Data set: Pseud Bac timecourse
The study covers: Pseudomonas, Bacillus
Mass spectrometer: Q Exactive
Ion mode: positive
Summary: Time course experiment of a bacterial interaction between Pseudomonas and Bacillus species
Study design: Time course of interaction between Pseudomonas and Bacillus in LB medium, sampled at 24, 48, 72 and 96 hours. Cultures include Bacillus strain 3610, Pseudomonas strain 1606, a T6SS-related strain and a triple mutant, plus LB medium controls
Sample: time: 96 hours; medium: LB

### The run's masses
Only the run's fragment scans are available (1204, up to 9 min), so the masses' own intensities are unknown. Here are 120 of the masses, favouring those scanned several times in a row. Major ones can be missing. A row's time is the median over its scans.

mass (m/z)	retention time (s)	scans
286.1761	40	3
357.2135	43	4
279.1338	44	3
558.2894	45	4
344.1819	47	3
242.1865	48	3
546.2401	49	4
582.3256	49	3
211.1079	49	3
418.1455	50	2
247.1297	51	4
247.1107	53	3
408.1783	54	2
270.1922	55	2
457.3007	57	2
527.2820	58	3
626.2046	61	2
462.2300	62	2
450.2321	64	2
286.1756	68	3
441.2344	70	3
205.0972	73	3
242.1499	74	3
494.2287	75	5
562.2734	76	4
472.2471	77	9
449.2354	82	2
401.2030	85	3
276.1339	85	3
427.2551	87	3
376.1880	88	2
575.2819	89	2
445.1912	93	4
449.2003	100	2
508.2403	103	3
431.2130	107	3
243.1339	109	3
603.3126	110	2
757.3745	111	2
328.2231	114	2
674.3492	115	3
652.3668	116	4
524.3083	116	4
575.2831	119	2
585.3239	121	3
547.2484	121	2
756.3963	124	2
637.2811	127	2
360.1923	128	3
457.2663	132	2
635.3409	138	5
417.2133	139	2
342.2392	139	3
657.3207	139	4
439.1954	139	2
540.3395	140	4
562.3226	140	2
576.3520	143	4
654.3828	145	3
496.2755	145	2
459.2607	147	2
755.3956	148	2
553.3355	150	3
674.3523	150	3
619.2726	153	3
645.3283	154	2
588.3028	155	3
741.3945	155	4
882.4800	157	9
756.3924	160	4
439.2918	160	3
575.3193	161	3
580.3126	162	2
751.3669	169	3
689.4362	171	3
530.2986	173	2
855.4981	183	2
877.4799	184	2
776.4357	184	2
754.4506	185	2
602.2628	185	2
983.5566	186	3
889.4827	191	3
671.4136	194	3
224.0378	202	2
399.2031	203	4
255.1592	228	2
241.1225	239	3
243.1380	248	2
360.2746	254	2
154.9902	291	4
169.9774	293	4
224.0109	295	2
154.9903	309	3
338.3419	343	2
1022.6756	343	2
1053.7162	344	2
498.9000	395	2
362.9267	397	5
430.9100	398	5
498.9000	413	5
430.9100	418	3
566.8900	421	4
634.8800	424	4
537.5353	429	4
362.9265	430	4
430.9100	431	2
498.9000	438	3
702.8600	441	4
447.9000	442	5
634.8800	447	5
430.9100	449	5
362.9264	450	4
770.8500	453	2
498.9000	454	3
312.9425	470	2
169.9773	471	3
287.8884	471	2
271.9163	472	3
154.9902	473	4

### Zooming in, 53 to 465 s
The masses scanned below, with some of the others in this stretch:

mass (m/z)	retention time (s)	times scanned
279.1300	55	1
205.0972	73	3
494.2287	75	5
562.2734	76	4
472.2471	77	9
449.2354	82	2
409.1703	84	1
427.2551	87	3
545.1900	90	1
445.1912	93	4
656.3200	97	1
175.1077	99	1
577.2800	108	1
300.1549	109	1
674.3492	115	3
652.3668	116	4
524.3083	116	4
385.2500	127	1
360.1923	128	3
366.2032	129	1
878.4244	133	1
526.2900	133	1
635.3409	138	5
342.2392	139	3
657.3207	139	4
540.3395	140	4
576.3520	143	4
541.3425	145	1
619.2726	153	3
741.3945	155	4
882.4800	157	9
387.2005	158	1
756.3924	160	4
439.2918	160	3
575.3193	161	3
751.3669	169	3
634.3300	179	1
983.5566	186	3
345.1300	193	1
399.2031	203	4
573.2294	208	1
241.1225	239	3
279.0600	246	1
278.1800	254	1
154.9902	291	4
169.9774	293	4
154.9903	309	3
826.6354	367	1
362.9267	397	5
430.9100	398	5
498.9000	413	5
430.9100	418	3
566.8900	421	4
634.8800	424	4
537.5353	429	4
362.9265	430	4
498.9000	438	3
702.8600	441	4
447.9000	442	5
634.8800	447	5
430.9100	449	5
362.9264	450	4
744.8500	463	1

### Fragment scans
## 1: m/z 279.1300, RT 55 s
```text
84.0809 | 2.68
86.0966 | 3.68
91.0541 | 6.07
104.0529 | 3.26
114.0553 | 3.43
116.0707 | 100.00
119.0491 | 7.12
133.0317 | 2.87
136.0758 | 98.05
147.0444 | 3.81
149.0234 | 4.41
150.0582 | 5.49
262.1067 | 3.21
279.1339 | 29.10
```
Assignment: Tentative formulas, best first: C9H19N4O6+, score 0.89. Top candidate: [M+H]+ of C9H18N4O6. Under C9H19N4O6+: assigned product ions: 136.0758 C8H10NO+, 116.0707 C5H10NO2+, 91.0541 C7H7+. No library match.

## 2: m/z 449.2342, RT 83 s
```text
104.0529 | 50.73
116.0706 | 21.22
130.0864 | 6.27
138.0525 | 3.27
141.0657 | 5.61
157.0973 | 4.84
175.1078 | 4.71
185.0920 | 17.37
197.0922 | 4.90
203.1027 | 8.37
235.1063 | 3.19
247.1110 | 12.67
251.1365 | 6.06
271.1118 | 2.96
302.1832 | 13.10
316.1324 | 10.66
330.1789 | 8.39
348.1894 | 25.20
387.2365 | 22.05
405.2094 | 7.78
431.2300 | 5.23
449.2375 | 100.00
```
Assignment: By mass alone: 157.0973 C7H13N2O2+, 141.0657 C6H9N2O2+, 130.0864 C6H12NO2+, 116.0706 C5H10NO2+. Formula: undetermined. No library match.

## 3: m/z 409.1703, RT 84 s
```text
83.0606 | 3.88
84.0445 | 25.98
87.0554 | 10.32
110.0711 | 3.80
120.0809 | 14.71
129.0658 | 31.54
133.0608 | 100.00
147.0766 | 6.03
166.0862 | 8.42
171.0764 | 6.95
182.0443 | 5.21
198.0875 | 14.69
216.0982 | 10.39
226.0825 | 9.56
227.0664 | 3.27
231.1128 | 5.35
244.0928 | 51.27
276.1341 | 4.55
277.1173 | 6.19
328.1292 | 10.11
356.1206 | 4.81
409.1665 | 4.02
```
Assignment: By mass alone: 171.0764 C7H11N2O3+, 147.0766 C5H11N2O3+, 129.0658 C5H9N2O2+, 120.0809 C8H10N+, 87.0554 C3H7N2O+, 84.0445 C4H6NO+. Often a marker: 84.0445 (glutamate or glutamine fragment); isomers are possible. Tentative formulas, best first: C18H25N4O7+, score 0.35. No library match.

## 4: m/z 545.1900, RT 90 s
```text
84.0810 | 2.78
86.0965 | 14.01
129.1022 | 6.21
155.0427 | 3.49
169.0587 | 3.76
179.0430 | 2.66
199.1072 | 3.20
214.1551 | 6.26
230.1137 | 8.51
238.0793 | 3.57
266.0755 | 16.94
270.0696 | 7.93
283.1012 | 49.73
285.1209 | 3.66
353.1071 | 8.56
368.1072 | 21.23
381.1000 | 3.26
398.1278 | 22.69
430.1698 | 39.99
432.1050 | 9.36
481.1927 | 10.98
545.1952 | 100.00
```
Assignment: By mass alone: 86.0965 C5H12N+, 84.0810 C5H10N+. Often a marker: 86.0965 (leucine or isoleucine immonium); isomers are possible. Formula: undetermined. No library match.

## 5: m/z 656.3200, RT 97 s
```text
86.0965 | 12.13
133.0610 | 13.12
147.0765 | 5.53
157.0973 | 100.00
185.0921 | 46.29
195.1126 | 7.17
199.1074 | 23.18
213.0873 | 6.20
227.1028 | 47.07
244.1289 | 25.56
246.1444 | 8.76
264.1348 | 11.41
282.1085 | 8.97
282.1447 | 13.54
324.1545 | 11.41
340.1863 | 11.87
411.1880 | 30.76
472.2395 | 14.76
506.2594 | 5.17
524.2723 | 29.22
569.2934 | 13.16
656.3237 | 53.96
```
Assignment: [M+H]+ of C28H45N7O11; a weak lead is CCC(C)C(NC(=O)C(CCC(=O)O)NC(=O)C1CCCN1C(=O)C1CCCN1C(=O)C(N)CO)C(=O)NC(CC(N)=O)C(=O)O or something close to it. Estimated probability 0.50.
Peak assignments:
  656.3237 C28H46N7O11+ precursor
  569.2934 C25H41N6O9+ (loss of C3H5NO2)
  524.2723 C24H38N5O8+
  472.2395 C20H34N5O8+
  340.1863 C16H26N3O5+
  324.1545 C15H22N3O5+
  282.1447 C13H20N3O4+
  264.1348 C13H18N3O3+
  246.1444 C10H20N3O4+
  244.1289 C10H18N3O4+
  227.1028 C10H15N2O4+
  199.1074 C9H15N2O3+
  195.1126 C10H15N2O2+
  185.0921 C8H13N2O3+
  157.0973 C7H13N2O2+
  147.0765 C5H11N2O3+
  133.0610 C4H9N2O3+
  86.0965 C5H12N+
Chance of each structure for C28H45N7O11 [M+H]+:
  28% CCC(C)C(NC(=O)C(CCC(=O)O)NC(=O)C1CCCN1C(=O)C1CCCN1C(=O)C(N)CO)C(=O)NC(CC(N)=O)C(=O)O
  72% not listed

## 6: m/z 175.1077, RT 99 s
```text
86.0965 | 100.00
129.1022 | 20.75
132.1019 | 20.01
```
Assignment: [M+H]+ of C7H14N2O3; a weak lead is 2-(carbamoylamino)-3-methylpentanoic acid, CCC(C)C(NC(N)=O)C(=O)O or something close to it. Estimated probability 0.51. Likely class: Carboxylic acids and derivatives.
Peak assignments:
  132.1019 C6H14NO2+ (loss of HNCO)
  129.1022 C6H13N2O+ (loss of CH2O2)
  86.0965 C5H12N+ (loss of C2H3NO3)
Chance of each structure for C7H14N2O3 [M+H]+:
  40% 2-(carbamoylamino)-3-methylpentanoic acid, CCC(C)C(NC(N)=O)C(=O)O
  4% CC(C)CC(NC(N)=O)C(=O)O
  56% not listed

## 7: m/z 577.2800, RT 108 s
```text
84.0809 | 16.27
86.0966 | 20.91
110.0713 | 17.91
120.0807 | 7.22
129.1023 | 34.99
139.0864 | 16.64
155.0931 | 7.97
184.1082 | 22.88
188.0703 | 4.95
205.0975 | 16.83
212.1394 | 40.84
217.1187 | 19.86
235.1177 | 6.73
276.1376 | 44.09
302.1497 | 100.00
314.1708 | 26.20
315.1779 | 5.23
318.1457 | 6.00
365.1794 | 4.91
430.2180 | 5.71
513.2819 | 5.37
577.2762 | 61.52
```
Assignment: By mass alone: 129.1023 C6H13N2O+, 120.0807 C8H10N+, 110.0713 C5H8N3+, 86.0966 C5H12N+, 84.0809 C5H10N+. Often a marker: 110.0713 (histidine immonium), 86.0966 (leucine or isoleucine immonium), 84.0809 (lysine or pipecolate immonium); isomers are possible. Formula: undetermined. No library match.

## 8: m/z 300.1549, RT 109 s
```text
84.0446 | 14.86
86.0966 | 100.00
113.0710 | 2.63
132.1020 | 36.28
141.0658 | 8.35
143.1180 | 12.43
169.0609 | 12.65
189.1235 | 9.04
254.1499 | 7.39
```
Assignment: Likely formula C13H21N3O5 ([M+H]+, ion C13H22N3O5+). Estimated probability 0.88.
Peak assignments:
  254.1499 C12H20N3O3+ (loss of CH2O2)
  189.1235 C8H17N2O3+
  169.0609 C7H9N2O3+
  143.1180 C7H15N2O+
  141.0658 C6H9N2O2+
  132.1020 C6H14NO2+
  86.0966 C5H12N+
  84.0446 C4H6NO+
Chance of each structure for C13H21N3O5 [M+H]+:
  15% CC(C)CC(NC(=O)CNC(=O)C1CCC(=O)N1)C(=O)O (in silico)
  85% not listed

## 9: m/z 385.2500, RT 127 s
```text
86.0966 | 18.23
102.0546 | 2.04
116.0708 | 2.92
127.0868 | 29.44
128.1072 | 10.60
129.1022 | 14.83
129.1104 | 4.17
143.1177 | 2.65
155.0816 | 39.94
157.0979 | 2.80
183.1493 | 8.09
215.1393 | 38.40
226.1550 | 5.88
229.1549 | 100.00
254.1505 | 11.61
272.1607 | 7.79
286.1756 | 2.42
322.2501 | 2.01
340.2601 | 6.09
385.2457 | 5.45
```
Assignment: By mass alone: 128.1072 C7H14NO+, 127.0868 C6H11N2O+, 86.0966 C5H12N+. Often a marker: 86.0966 (leucine or isoleucine immonium); isomers are possible. Tentative formulas, best first: C23H33N2O3+, score 0.12. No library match.

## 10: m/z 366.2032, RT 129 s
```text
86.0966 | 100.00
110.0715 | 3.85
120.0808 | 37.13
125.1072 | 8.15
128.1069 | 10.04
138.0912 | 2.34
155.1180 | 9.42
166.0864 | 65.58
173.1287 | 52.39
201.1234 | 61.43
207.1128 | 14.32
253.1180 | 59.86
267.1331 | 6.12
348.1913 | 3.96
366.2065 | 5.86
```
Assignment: [M+H]+ of C18H27N3O5; a weak lead is Leu-Ser-Phe, CC(C)CC(N)C(=O)NC(CO)C(=O)NC(Cc1ccccc1)C(=O)O or something close to it. Estimated probability 0.53. Likely class: Polypeptides.
Peak assignments:
  366.2065 C18H28N3O5+ precursor
  267.1331 C13H19N2O4+ (loss of C5H9NO)
  253.1180 C12H17N2O4+
  207.1128 C11H15N2O2+
  201.1234 C9H17N2O3+
  173.1287 C8H17N2O2+
  166.0864 C9H12NO2+
  155.1180 C8H15N2O+
  128.1069 C7H14NO+
  125.1072 C7H13N2+
  120.0808 C8H10N+
  86.0966 C5H12N+
Chance of each structure for C18H27N3O5 [M+H]+:
  32% Leu-Ser-Phe, CC(C)CC(N)C(=O)NC(CO)C(=O)NC(Cc1ccccc1)C(=O)O
  10% Ile-Ser-Phe, CCC(C)C(N)C(=O)NC(CO)C(=O)NC(Cc1ccccc1)C(=O)O
  58% not listed

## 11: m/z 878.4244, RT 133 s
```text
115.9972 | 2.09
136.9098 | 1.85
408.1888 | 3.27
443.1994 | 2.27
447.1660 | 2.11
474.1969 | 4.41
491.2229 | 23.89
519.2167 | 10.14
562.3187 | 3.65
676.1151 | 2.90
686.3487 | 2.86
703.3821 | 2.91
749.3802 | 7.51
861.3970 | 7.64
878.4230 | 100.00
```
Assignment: Likely formula C37H61N9O14 ([M+Na]+, ion C37H61N9NaO14+). Estimated probability 0.76. Likely class: Carboxylic acids and derivatives. This ion alone may not settle the call.
Peak assignments:
  878.4230 C37H61N9NaO14+ precursor
  861.3970 C37H58N8NaO14+ (loss of NH3)
  749.3802 C32H54N8NaO11+
  115.9972 C3H2NO4+

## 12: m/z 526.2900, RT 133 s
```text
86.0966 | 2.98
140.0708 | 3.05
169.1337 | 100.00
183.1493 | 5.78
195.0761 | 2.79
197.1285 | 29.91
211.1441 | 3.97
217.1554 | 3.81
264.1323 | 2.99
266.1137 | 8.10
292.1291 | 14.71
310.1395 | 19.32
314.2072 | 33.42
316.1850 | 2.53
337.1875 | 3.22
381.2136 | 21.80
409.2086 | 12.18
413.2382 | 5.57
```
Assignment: Likely formula C24H39N5O8 ([M+H]+, ion C24H40N5O8+). Estimated probability 0.89.
Peak assignments:
  413.2382 C19H33N4O6+
  409.2086 C19H29N4O6+
  381.2136 C18H29N4O5+
  314.2072 C15H28N3O4+
  310.1395 C14H20N3O5+
  292.1291 C14H18N3O4+
  266.1137 C12H16N3O4+
  197.1285 C10H17N2O2+
  183.1493 C10H19N2O+
  169.1337 C9H17N2O+
Chance of each structure for C24H39N5O8 [M+H]+:
  15% CC(C)C(NC(=O)C(NC(=O)C1CCCN1C(=O)C(NC(=O)C1CCC(=O)N1)C(C)O)C(C)C)C(=O)O (in silico)
  85% not listed

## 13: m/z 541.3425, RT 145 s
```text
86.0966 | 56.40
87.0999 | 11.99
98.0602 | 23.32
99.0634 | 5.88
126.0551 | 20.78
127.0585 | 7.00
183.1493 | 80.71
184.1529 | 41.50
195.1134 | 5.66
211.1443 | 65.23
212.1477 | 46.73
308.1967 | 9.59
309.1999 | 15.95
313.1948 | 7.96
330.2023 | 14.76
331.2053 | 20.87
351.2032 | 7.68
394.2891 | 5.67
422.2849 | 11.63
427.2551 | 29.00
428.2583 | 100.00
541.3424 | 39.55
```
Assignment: Likely formula C26H45N5O7 ([M+H]+, ion C26H46N5O7+). Estimated probability 0.89. Likely class: Polypeptides. The selected precursor is its M+1 isotope peak.

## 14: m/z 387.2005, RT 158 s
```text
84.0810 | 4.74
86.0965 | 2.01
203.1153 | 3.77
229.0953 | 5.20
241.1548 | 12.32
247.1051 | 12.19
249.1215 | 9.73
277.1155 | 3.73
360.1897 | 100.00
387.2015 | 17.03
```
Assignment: Best ion formula, uncertain: C18H28N4NaO4+. This ion alone may not settle the call. Estimated probability 0.83.
Peak assignments:
  387.2015 C18H28N4NaO4+ precursor
  360.1897 C17H27N3NaO4+ (loss of HCN)
  249.1215 C11H18N2NaO3+
  247.1051 C11H16N2NaO3+
  241.1548 C12H21N2O3+
  229.0953 C11H14N2NaO2+
  84.0810 C5H10N+

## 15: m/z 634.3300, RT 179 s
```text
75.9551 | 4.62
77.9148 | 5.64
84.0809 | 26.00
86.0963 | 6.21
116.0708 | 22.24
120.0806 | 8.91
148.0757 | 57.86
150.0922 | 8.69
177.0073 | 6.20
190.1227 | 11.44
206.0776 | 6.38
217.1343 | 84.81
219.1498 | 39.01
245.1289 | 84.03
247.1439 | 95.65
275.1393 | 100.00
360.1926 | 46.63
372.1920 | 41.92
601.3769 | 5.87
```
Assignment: By mass alone: 150.0922 C9H12NO+, 120.0806 C8H10N+, 116.0708 C5H10NO2+, 86.0963 C5H12N+, 84.0809 C5H10N+. Often a marker: 84.0809 (lysine or pipecolate immonium); isomers are possible. Formula: undetermined. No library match.

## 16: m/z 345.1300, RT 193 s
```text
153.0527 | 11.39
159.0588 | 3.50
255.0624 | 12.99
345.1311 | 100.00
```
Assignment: Best ion formula, uncertain: C17H22NaO6+. Estimated probability 0.80.
Peak assignments:
  345.1311 C17H22NaO6+ precursor
  255.0624 C13H12NaO4+ (loss of C4H10O2)
  153.0527 C6H10NaO3+

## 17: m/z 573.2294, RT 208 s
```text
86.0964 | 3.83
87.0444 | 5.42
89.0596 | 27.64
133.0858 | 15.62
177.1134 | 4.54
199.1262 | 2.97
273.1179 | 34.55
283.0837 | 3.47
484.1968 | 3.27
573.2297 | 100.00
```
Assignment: By mass alone: 89.0596 C4H9O2+, 87.0444 C4H7O2+, 86.0964 C5H12N+. Often a marker: 89.0596 (polyethylene glycol unit); isomers are possible. Formula: undetermined. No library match.

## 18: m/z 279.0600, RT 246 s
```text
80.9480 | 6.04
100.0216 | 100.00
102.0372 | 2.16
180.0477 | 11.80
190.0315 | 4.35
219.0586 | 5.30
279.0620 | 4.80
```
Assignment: Best ion formula, uncertain: C13H15N2OS2+. Estimated probability 0.61.
Peak assignments:
  279.0620 C13H15N2OS2+ precursor
  219.0586 C11H11N2OS+ (loss of C2H4S)
  190.0315 C10H8NOS+ (loss of C3H7NS)
  180.0477 C9H10NOS+ (loss of C4H5NS)
  100.0216 C4H6NS+

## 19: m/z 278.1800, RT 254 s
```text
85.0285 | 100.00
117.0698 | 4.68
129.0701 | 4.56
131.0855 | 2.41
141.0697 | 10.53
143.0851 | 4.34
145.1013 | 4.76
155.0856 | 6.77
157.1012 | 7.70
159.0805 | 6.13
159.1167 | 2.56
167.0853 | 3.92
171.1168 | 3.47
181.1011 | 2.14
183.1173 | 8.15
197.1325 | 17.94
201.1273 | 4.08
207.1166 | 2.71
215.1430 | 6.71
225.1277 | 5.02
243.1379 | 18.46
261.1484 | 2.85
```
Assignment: Formula: undetermined. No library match.

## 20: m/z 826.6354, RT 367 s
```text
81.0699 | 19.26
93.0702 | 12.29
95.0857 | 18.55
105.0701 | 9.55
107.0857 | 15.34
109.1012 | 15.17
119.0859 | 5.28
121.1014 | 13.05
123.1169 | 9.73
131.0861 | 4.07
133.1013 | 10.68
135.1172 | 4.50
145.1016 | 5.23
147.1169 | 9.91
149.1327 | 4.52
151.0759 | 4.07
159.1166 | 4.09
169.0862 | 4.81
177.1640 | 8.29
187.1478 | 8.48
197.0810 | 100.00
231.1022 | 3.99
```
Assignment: By mass alone: 147.1169 C11H15+, 145.1016 C11H13+, 133.1013 C10H13+, 123.1169 C9H15+, 121.1014 C9H13+, 119.0859 C9H11+, 109.1012 C8H13+, 107.0857 C8H11+, 105.0701 C8H9+, 95.0857 C7H11+, 93.0702 C7H9+, 81.0699 C6H9+. Formula: undetermined. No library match.

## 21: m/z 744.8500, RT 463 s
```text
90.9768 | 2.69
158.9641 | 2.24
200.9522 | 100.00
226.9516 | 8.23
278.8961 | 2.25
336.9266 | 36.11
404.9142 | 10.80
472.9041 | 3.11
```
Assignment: Probably not a sample metabolite as such: salt cluster ion, C8H13O22PNa11+. Estimated probability 0.62.

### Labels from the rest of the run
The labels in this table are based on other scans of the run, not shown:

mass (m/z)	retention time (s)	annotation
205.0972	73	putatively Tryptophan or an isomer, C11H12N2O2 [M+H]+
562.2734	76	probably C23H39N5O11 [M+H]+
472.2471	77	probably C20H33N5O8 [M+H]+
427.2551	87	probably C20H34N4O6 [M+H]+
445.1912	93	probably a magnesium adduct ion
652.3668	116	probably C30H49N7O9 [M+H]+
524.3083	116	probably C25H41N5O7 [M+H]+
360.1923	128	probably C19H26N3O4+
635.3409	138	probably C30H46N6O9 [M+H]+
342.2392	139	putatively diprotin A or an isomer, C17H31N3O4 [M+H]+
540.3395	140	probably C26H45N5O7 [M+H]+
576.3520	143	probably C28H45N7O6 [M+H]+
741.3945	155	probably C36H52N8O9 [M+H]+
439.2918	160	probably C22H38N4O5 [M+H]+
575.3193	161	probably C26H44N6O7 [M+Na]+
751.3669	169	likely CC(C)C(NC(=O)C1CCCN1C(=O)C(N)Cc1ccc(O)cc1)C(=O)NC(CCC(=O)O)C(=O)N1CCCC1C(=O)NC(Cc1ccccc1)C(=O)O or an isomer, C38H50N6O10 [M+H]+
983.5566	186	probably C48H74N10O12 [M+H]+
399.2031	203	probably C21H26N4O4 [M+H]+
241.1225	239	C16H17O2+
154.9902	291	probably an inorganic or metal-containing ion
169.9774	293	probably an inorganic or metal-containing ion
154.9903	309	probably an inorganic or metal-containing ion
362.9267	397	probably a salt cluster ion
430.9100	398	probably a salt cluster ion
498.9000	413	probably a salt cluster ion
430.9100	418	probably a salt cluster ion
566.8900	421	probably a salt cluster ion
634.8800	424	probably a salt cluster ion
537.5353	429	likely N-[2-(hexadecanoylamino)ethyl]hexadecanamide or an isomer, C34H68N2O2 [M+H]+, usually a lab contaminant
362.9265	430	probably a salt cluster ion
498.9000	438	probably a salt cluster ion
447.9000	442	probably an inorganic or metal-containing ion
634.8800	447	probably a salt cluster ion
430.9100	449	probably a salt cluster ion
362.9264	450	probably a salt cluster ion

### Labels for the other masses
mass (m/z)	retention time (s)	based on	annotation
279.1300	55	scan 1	unlabelled
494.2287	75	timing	probably [M+Na]+ of the molecule that gives 472.2471 (C20H33N5O8)
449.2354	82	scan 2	unlabelled
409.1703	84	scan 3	unlabelled
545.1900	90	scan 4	unlabelled
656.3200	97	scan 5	tentatively CCC(C)C(NC(=O)C(CCC(=O)O)NC(=O)C1CCCN1C(=O)C1CCCN1C(=O)C(N)CO)C(=O)NC(CC(N)=O)C(=O)O or an isomer, C28H45N7O11 [M+H]+
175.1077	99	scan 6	tentatively 2-(carbamoylamino)-3-methylpentanoic acid or an isomer, C7H14N2O3 [M+H]+
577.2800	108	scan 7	unlabelled
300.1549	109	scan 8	probably C13H21N3O5 [M+H]+
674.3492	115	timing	probably [M+Na]+ of the molecule that gives 652.3668 (C30H49N7O9)
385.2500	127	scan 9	unlabelled
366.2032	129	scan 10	tentatively Leu-Ser-Phe or an isomer, C18H27N3O5 [M+H]+
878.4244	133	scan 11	probably C37H61N9O14 [M+Na]+
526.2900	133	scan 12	probably C24H39N5O8 [M+H]+
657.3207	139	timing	probably [M+Na]+ of the molecule that gives 635.3409 (C30H46N6O9)
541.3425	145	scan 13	perhaps an isotope peak of C26H46N5O7+
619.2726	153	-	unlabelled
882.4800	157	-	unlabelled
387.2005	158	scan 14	tentatively C18H28N4NaO4+
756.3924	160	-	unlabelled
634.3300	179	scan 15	unlabelled
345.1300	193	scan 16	tentatively C17H22NaO6+
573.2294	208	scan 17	unlabelled
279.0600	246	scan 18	tentatively C13H15N2OS2+
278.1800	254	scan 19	unlabelled
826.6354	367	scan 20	unlabelled
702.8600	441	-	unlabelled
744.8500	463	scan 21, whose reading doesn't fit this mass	unlabelled

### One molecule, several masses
- At 77 s, 2 masses probably come from one molecule, C20H33N5O8: 472.2471 [M+H]+ and 494.2287 [M+Na]+.
- At 116 s, 2 masses probably come from one molecule, C30H49N7O9: 652.3668 [M+H]+ and 674.3492 [M+Na]+.
- At 138 s, 2 masses probably come from one molecule, C30H46N6O9: 635.3409 [M+H]+ and 657.3207 [M+Na]+.